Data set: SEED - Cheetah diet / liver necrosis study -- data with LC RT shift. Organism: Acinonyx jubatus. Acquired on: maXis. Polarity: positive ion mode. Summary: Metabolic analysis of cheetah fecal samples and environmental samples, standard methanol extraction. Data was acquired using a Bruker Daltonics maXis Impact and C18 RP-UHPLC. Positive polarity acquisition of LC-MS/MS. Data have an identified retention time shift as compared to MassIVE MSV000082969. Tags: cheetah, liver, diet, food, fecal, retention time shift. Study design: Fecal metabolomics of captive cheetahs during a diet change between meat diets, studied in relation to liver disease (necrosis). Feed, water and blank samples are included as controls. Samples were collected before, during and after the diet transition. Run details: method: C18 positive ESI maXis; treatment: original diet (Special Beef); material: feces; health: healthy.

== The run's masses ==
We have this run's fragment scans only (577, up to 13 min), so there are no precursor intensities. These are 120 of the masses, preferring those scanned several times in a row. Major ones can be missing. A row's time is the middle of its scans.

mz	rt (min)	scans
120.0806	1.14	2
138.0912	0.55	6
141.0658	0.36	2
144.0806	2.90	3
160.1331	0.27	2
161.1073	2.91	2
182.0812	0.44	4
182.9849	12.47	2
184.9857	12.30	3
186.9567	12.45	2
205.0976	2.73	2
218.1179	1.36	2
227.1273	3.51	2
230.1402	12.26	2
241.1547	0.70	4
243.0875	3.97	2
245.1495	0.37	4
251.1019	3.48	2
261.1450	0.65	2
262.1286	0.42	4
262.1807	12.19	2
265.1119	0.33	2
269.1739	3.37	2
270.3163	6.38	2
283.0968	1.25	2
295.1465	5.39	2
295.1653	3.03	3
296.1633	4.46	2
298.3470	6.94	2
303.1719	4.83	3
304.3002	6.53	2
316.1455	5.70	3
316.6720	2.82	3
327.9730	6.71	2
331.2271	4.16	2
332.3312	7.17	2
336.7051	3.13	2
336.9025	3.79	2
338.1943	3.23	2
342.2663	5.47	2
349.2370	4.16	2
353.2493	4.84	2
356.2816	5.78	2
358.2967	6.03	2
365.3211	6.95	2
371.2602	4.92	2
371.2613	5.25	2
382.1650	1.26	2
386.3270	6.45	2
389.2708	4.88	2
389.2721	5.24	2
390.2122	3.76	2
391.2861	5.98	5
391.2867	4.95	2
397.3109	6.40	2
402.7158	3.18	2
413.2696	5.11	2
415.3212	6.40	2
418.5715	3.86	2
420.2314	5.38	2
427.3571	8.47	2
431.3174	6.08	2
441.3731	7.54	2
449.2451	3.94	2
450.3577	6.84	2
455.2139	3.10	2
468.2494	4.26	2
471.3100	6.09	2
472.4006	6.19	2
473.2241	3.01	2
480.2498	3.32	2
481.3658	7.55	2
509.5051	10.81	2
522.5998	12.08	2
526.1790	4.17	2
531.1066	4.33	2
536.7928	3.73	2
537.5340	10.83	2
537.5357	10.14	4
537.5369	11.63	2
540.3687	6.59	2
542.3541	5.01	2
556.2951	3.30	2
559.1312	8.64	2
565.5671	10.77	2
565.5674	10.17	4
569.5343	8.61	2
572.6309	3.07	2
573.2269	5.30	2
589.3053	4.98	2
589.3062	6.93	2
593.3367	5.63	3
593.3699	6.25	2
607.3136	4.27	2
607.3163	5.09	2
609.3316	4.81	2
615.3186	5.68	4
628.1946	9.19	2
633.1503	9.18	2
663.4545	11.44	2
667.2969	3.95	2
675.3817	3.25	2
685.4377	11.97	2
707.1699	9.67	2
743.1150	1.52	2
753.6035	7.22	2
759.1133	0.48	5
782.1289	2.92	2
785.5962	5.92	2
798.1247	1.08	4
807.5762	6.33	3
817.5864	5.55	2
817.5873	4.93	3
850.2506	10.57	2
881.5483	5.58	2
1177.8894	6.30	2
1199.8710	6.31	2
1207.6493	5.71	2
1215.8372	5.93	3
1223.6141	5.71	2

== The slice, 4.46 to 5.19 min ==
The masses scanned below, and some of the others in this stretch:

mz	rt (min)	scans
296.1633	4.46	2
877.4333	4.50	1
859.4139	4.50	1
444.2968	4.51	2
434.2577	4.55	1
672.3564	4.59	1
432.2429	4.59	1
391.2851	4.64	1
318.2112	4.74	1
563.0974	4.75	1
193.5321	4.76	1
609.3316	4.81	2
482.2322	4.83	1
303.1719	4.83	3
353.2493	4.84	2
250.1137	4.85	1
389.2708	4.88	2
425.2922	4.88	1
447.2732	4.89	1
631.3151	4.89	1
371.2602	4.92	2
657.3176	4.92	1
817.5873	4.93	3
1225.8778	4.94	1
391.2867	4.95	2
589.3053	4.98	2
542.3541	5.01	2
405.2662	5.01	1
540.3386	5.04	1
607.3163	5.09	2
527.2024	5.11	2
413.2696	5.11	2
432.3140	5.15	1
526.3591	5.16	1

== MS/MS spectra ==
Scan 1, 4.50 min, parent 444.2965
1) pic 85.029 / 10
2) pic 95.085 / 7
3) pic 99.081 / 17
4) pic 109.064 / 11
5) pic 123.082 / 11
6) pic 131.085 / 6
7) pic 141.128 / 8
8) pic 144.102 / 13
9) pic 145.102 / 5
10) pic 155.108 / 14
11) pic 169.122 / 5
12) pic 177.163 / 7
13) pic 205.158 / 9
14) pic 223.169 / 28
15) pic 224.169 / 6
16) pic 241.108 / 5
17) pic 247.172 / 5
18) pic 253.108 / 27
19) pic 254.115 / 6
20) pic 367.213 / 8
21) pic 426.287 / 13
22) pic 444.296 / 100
Peaks explained: 223.169 C14H23O2+, 99.081 C6H11O+. Ion formula probably C23H42NO7+. Confidence 0.59.

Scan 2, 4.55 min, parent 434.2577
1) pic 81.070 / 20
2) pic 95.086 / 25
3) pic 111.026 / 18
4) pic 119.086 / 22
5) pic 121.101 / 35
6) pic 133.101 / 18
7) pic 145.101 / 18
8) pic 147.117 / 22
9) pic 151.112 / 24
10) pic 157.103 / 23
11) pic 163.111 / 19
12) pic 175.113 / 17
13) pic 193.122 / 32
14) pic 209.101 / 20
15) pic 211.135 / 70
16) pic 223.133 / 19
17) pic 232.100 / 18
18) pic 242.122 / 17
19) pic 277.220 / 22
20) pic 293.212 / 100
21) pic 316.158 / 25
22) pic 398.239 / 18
Formula candidates: C21H40NO6S+, score 0.43. Low-mass fragments fit 147.117 C11H15+, 133.101 C10H13+, 119.086 C9H11+, 95.086 C7H11+, 81.070 C6H9+.

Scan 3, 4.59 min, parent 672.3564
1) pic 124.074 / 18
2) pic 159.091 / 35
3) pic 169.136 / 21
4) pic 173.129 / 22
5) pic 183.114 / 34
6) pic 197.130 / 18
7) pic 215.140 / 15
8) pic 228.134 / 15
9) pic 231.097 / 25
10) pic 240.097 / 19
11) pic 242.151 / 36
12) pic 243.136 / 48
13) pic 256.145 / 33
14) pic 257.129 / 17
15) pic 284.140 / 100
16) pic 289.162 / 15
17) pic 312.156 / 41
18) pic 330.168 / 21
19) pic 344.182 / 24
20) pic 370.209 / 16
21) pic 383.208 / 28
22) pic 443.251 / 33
Unknown.

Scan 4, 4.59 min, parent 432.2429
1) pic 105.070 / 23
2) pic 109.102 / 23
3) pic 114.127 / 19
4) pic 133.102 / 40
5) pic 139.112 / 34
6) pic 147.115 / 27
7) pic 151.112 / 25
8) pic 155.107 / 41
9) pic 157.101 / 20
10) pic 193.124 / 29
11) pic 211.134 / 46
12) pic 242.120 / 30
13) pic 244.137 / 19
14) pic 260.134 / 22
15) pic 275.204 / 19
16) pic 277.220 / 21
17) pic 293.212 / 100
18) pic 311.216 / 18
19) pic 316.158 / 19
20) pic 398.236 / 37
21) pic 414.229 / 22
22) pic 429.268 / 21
Peaks explained: 242.120 C12H20NO2S+, 211.134 C12H19O3+, 193.124 C12H17O2+, 155.107 C9H15O2+, 139.112 C9H15O+, 133.102 C10H13+. Ion formula probably C21H38NO6S+. Confidence 0.65.

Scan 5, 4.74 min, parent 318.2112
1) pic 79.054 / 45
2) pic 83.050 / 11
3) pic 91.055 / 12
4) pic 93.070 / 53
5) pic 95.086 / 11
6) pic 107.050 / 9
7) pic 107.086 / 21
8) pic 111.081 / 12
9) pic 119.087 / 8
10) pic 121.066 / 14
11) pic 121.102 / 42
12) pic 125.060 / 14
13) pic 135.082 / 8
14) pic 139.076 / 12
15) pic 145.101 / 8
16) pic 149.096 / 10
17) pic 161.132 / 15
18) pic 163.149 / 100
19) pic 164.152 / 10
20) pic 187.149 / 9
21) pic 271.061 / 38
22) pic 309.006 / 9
Formula candidates: C16H32NO3S+, score 0.63. Top candidate: [M+H]+ of C16H31NO3S. If C16H32NO3S+: peaks explained: 163.149 C12H19+, 161.132 C12H17+, 121.102 C9H13+, 107.086 C8H11+, 93.070 C7H9+, 79.054 C6H7+.

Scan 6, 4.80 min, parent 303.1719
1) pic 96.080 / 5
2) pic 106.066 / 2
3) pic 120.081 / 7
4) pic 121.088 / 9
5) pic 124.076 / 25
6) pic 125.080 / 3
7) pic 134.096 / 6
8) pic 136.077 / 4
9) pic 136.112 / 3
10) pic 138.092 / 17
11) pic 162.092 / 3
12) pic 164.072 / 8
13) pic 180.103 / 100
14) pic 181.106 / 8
Fragments: 180.103 C10H14NO2+, 164.072 C9H10NO2+, 138.092 C8H12NO+, 124.076 C7H10NO+. Ion formula probably C17H23N2O3+. Confidence 0.53.

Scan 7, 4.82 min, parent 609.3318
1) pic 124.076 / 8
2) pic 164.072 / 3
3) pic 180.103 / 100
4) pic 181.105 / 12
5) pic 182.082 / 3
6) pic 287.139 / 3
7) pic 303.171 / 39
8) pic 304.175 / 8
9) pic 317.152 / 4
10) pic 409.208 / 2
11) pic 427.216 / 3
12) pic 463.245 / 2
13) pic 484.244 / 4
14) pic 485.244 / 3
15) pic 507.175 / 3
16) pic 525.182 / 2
Peaks explained: 180.103 C10H14NO2+, 124.076 C7H10NO+. Likely formula C33H44N4O7 ([M+H]+, ion C33H45N4O7+). Confidence 0.87. Class: Tetrapyrroles and derivatives.

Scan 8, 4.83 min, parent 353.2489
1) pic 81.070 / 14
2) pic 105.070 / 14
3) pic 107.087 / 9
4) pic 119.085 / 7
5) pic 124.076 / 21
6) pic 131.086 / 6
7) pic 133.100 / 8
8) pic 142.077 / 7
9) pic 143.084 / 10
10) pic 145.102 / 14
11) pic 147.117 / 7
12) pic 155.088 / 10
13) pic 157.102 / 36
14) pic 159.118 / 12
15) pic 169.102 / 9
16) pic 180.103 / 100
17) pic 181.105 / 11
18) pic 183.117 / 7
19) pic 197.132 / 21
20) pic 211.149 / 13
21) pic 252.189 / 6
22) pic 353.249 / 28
Ion formula C24H33O2+; adduct and structure open. May be an in-source fragment.

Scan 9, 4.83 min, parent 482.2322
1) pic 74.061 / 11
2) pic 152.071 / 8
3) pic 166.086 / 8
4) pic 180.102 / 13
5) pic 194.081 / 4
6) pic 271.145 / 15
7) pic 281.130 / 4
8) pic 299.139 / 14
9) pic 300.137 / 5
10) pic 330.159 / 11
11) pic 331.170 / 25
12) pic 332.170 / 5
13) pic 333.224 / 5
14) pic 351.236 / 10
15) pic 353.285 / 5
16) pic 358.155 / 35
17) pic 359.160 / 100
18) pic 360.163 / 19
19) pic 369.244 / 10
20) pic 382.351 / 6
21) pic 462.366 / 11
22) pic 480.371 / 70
Ion formula probably C26H32N3O6+. This scan alone may not settle the call. Confidence 0.73.

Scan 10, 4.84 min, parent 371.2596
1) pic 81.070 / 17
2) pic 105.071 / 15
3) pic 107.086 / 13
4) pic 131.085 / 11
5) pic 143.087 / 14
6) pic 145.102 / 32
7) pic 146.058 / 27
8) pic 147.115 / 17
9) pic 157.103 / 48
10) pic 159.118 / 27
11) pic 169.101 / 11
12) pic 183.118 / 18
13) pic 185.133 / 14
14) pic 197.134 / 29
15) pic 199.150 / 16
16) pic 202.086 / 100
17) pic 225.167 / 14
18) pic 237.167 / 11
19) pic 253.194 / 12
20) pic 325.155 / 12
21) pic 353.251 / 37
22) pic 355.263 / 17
Assigned product ions: 353.251 C24H33O2+, 197.134 C15H17+, 157.103 C12H13+, 145.102 C11H13+. Likely formula C24H38O5 ([M+H-2H2O]+, ion C24H35O3+). Confidence 0.88. Class: Steroids and steroid derivatives.
Chance of each structure for C24H38O5 [M+H-2H2O]+: CC(CCC(=O)O)C1CCC2C3C(=CC(O)C12C)C1(C)CCC(O)CC1CC3O 12% | other 88%

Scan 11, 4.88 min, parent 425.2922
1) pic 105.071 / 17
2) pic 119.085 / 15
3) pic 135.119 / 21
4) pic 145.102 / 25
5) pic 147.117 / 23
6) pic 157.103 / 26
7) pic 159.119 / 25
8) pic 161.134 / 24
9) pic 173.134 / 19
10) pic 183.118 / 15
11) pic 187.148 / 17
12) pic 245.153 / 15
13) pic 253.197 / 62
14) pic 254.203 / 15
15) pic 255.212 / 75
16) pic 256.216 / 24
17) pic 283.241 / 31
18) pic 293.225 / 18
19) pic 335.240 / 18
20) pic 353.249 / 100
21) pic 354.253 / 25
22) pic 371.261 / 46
Fragment formulas: 371.261 C24H35O3+, 353.249 C24H33O2+, 283.241 C21H31+, 161.134 C12H17+, 147.117 C11H15+, 145.102 C11H13+. Likely formula C24H40O6 ([M+H]+, ion C24H41O6+). Confidence 0.91. Class: Steroids and steroid derivatives.

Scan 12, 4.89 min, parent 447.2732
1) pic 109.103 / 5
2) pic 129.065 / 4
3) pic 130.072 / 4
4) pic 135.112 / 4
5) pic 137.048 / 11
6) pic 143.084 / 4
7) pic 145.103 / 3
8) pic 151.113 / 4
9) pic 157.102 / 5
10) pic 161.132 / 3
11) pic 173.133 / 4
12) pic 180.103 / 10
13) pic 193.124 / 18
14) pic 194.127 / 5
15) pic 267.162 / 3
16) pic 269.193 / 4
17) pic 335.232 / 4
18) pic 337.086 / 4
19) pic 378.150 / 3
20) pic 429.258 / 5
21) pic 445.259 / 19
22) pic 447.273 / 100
Comes out with scan 11, and together they fit one molecule, C24H40O6, as [M+H]+ there and [M+Na]+ here. So this ion is probably C24H40NaO6+.

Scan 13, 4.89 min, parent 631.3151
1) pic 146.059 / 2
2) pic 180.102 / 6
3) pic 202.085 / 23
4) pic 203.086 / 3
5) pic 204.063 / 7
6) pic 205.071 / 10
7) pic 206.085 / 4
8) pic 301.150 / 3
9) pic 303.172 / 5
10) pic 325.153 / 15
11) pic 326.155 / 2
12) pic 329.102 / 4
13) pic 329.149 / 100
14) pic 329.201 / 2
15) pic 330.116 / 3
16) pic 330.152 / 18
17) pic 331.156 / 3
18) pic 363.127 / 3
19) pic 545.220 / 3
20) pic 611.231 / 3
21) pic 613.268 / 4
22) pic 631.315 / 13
Elutes with scan 7, and the two masses fit one molecule, C33H44N4O7, as [M+H]+ there and [M+Na]+ here. The ion is then C33H44N4NaO7+.
Chance of each structure for C33H44N4O7 [M+Na]+: CCC1=C(C)C(Cc2[nH]c(Cc3[nH]c(CC4NC(=O)C(C)=C4CCO)c(C)c3CCC(=O)O)c(CCC(=O)O)c2C)NC1=O 25% | other 75%

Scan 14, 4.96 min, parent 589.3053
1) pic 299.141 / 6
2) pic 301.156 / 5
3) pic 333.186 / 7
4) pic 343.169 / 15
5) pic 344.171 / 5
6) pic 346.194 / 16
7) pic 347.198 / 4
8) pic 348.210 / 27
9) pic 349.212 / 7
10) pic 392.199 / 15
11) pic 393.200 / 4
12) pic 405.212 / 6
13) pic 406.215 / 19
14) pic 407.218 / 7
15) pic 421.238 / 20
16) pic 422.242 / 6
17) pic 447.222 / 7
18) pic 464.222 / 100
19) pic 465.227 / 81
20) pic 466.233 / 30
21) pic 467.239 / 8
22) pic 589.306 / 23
Assigned product ions: 467.239 C28H35O6+, 465.227 C28H33O6+, 346.194 C22H24N3O+. Likely formula C33H40N4O6 ([M+H]+, ion C33H41N4O6+). Confidence 0.87. Class: Tetrapyrroles and derivatives.
Chance of each structure for C33H40N4O6 [M+H]+: CC=C1C(=CC2=NC(=Cc3[nH]c(CC4NC(=O)C(CC)=C4C)c(C)c3CCC(=O)O)C(CCC(=O)O)=C2C)NC(=O)C1C (in silico) 13% | other 87%

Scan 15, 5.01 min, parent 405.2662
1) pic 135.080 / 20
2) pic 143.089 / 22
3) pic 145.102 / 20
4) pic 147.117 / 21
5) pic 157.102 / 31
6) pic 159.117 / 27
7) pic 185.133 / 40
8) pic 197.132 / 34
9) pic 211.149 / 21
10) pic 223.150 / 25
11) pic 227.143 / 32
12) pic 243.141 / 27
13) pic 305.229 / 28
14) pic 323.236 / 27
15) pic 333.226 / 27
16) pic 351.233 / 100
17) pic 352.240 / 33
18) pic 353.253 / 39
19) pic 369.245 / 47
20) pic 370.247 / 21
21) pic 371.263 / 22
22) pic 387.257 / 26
Peaks explained: 369.245 C24H33O3+, 351.233 C24H31O2+. Ion formula C24H37O5+; adduct and structure open. Confidence 1.00. Class: Steroids and steroid derivatives.
Chance of each structure: 7beta-hydroxy-3,12-dioxo-5beta-cholan-24-oate, CC(CCC(=O)O)C1CCC2C3C(O)CC4CC(=O)CCC4(C)C3CC(=O)C12C as [M+H]+ 11% | CC(CCC(=O)O)C1CCC2C3C(O)CC4CC(O)CCC4(C)C3C(O)C(=O)C12C as [M+H-H2O]+ 3% | other 86%

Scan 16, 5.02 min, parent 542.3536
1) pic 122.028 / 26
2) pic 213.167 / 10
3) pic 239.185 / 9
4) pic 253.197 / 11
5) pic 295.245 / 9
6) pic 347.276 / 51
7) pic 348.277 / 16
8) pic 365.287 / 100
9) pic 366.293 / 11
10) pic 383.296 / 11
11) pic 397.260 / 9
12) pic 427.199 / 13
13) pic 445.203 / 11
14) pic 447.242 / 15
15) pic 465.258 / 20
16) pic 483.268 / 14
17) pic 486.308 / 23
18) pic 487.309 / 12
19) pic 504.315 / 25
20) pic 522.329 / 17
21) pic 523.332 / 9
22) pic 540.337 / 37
Assigned ions: 487.309 C26H47O6S+, 239.185 C15H27S+, 213.167 C13H25S+, 122.028 C3H8NO2S+. Ion formula probably C29H52NO6S+. Confidence 0.52.

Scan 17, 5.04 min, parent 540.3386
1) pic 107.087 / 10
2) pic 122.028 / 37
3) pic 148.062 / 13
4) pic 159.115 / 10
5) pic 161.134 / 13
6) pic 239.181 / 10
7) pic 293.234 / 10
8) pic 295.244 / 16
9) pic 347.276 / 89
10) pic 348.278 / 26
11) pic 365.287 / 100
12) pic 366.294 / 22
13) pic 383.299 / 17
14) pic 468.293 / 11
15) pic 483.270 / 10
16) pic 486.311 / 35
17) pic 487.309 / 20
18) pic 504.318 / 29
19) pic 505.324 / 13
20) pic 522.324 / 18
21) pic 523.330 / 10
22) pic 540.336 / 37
Fragments: 504.318 C29H46NO4S+, 487.309 C26H47O6S+, 122.028 C3H8NO2S+. Ion formula probably C29H50NO6S+. Confidence 0.80. Class: Steroids and steroid derivatives.

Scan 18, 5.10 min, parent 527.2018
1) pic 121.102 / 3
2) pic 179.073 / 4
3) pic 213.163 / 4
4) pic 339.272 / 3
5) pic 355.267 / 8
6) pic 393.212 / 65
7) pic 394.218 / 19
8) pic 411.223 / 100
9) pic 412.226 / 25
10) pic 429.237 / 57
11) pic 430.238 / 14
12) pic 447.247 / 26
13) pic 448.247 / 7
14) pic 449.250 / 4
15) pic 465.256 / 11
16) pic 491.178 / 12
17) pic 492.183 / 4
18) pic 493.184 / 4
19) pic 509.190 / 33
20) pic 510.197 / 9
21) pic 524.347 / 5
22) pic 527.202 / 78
Formula candidates: C31H31N2O4S+, score 0.43. Losses from the precursor: H2O to 509.190, 2 H2O to 491.178, SO3 to 447.247.

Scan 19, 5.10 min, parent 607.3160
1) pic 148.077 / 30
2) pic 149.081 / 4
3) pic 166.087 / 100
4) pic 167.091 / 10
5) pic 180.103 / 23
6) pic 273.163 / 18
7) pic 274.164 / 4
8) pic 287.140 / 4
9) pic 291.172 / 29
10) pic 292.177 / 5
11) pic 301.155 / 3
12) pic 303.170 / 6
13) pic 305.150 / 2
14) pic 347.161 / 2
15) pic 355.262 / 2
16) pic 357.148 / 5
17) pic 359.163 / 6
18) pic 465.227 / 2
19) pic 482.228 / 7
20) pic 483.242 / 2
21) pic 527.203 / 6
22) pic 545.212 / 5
Assigned ions: 180.103 C10H14NO2+, 166.087 C9H12NO2+, 148.077 C9H10NO+. Likely formula C33H42N4O7 ([M+H]+, ion C33H43N4O7+). Confidence 0.71. Class: Tetrapyrroles and derivatives.

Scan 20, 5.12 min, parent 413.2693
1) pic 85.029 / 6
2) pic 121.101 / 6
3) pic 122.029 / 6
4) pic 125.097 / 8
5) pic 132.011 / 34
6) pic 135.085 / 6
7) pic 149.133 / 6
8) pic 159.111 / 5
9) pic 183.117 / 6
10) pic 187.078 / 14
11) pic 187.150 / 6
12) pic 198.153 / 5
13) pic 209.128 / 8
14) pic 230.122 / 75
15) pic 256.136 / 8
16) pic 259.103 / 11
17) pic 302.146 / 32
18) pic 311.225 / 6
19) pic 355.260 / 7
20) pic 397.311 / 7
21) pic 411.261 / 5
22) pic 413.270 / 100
Ion formula probably C24H38NaO4+. This scan alone may not settle the call. Some main peaks are unassigned, so the spectrum may be mixed.

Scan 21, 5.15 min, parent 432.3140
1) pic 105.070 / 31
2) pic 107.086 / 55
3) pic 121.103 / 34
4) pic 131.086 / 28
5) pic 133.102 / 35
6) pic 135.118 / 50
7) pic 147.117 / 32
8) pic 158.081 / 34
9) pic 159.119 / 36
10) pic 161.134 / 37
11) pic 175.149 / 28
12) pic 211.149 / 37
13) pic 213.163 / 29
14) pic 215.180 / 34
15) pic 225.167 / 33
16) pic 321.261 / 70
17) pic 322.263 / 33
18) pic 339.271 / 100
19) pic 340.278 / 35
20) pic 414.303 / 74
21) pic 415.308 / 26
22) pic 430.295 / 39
Assigned product ions: 414.303 C26H40NO3+, 339.271 C24H35O+, 321.261 C24H33+, 211.149 C16H19+, 135.118 C10H15+, 107.086 C8H11+. Ion formula C26H42NO4+; adduct and structure open. Confidence 1.00. Class: Steroids and steroid derivatives.

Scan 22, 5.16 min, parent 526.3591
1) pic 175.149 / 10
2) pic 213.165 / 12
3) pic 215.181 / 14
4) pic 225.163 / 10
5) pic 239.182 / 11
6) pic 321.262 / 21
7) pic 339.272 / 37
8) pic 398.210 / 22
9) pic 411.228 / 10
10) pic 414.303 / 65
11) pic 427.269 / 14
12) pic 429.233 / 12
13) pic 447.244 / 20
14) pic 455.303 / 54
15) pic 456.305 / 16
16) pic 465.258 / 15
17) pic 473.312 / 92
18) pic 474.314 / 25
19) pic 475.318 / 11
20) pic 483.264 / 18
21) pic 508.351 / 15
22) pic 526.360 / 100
Ion formula probably C29H52NO5S+. This scan alone may not settle the call. Confidence 0.76.

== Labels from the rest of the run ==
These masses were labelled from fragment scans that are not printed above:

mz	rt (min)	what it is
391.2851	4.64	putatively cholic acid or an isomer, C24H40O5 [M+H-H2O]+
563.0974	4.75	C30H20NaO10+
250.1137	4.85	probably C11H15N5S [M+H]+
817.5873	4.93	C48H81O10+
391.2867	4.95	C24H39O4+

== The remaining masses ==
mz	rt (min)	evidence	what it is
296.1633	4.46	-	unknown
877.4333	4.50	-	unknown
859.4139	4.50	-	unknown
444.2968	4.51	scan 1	tentatively C23H42NO7+
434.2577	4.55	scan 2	unknown
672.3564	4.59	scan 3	unknown
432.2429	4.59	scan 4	tentatively C21H38NO6S+
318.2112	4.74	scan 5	unknown
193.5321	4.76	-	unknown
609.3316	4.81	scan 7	probably C33H44N4O7 [M+H]+
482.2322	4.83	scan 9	tentatively C26H32N3O6+
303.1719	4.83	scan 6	tentatively C17H23N2O3+
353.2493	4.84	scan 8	probably C24H33O2+
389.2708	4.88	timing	probably [M+H-2H2O]+ of the molecule that gives 425.2922 (C24H40O6)
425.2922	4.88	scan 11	probably C24H40O6 [M+H]+
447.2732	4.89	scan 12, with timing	probably [M+Na]+ of the molecule that gives 425.2922 (C24H40O6)
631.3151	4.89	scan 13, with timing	probably [M+Na]+ of the molecule that gives 609.3316 (C33H44N4O7)
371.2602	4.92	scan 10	probably C24H38O5 [M+H-2H2O]+
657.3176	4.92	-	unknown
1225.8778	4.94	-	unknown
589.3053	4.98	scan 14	probably C33H40N4O6 [M+H]+
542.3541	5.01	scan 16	tentatively C29H52NO6S+
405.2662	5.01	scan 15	C24H37O5+
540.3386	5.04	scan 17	tentatively C29H50NO6S+
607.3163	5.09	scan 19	probably C33H42N4O7 [M+H]+
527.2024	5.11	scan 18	unknown
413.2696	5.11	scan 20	tentatively C24H38NaO4+ (the spectrum may be mixed)
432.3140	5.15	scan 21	C26H42NO4+
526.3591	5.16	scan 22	tentatively C29H52NO5S+

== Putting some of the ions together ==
- At 4.81 min, 2 masses probably come from one molecule, C33H44N4O7: 609.3316 [M+H]+ and 631.3151 [M+Na]+.
- At 4.88 min, 3 masses probably come from one molecule, C24H40O6: 425.2922 [M+H]+, 447.2732 [M+Na]+ and 389.2708 [M+H-2H2O]+.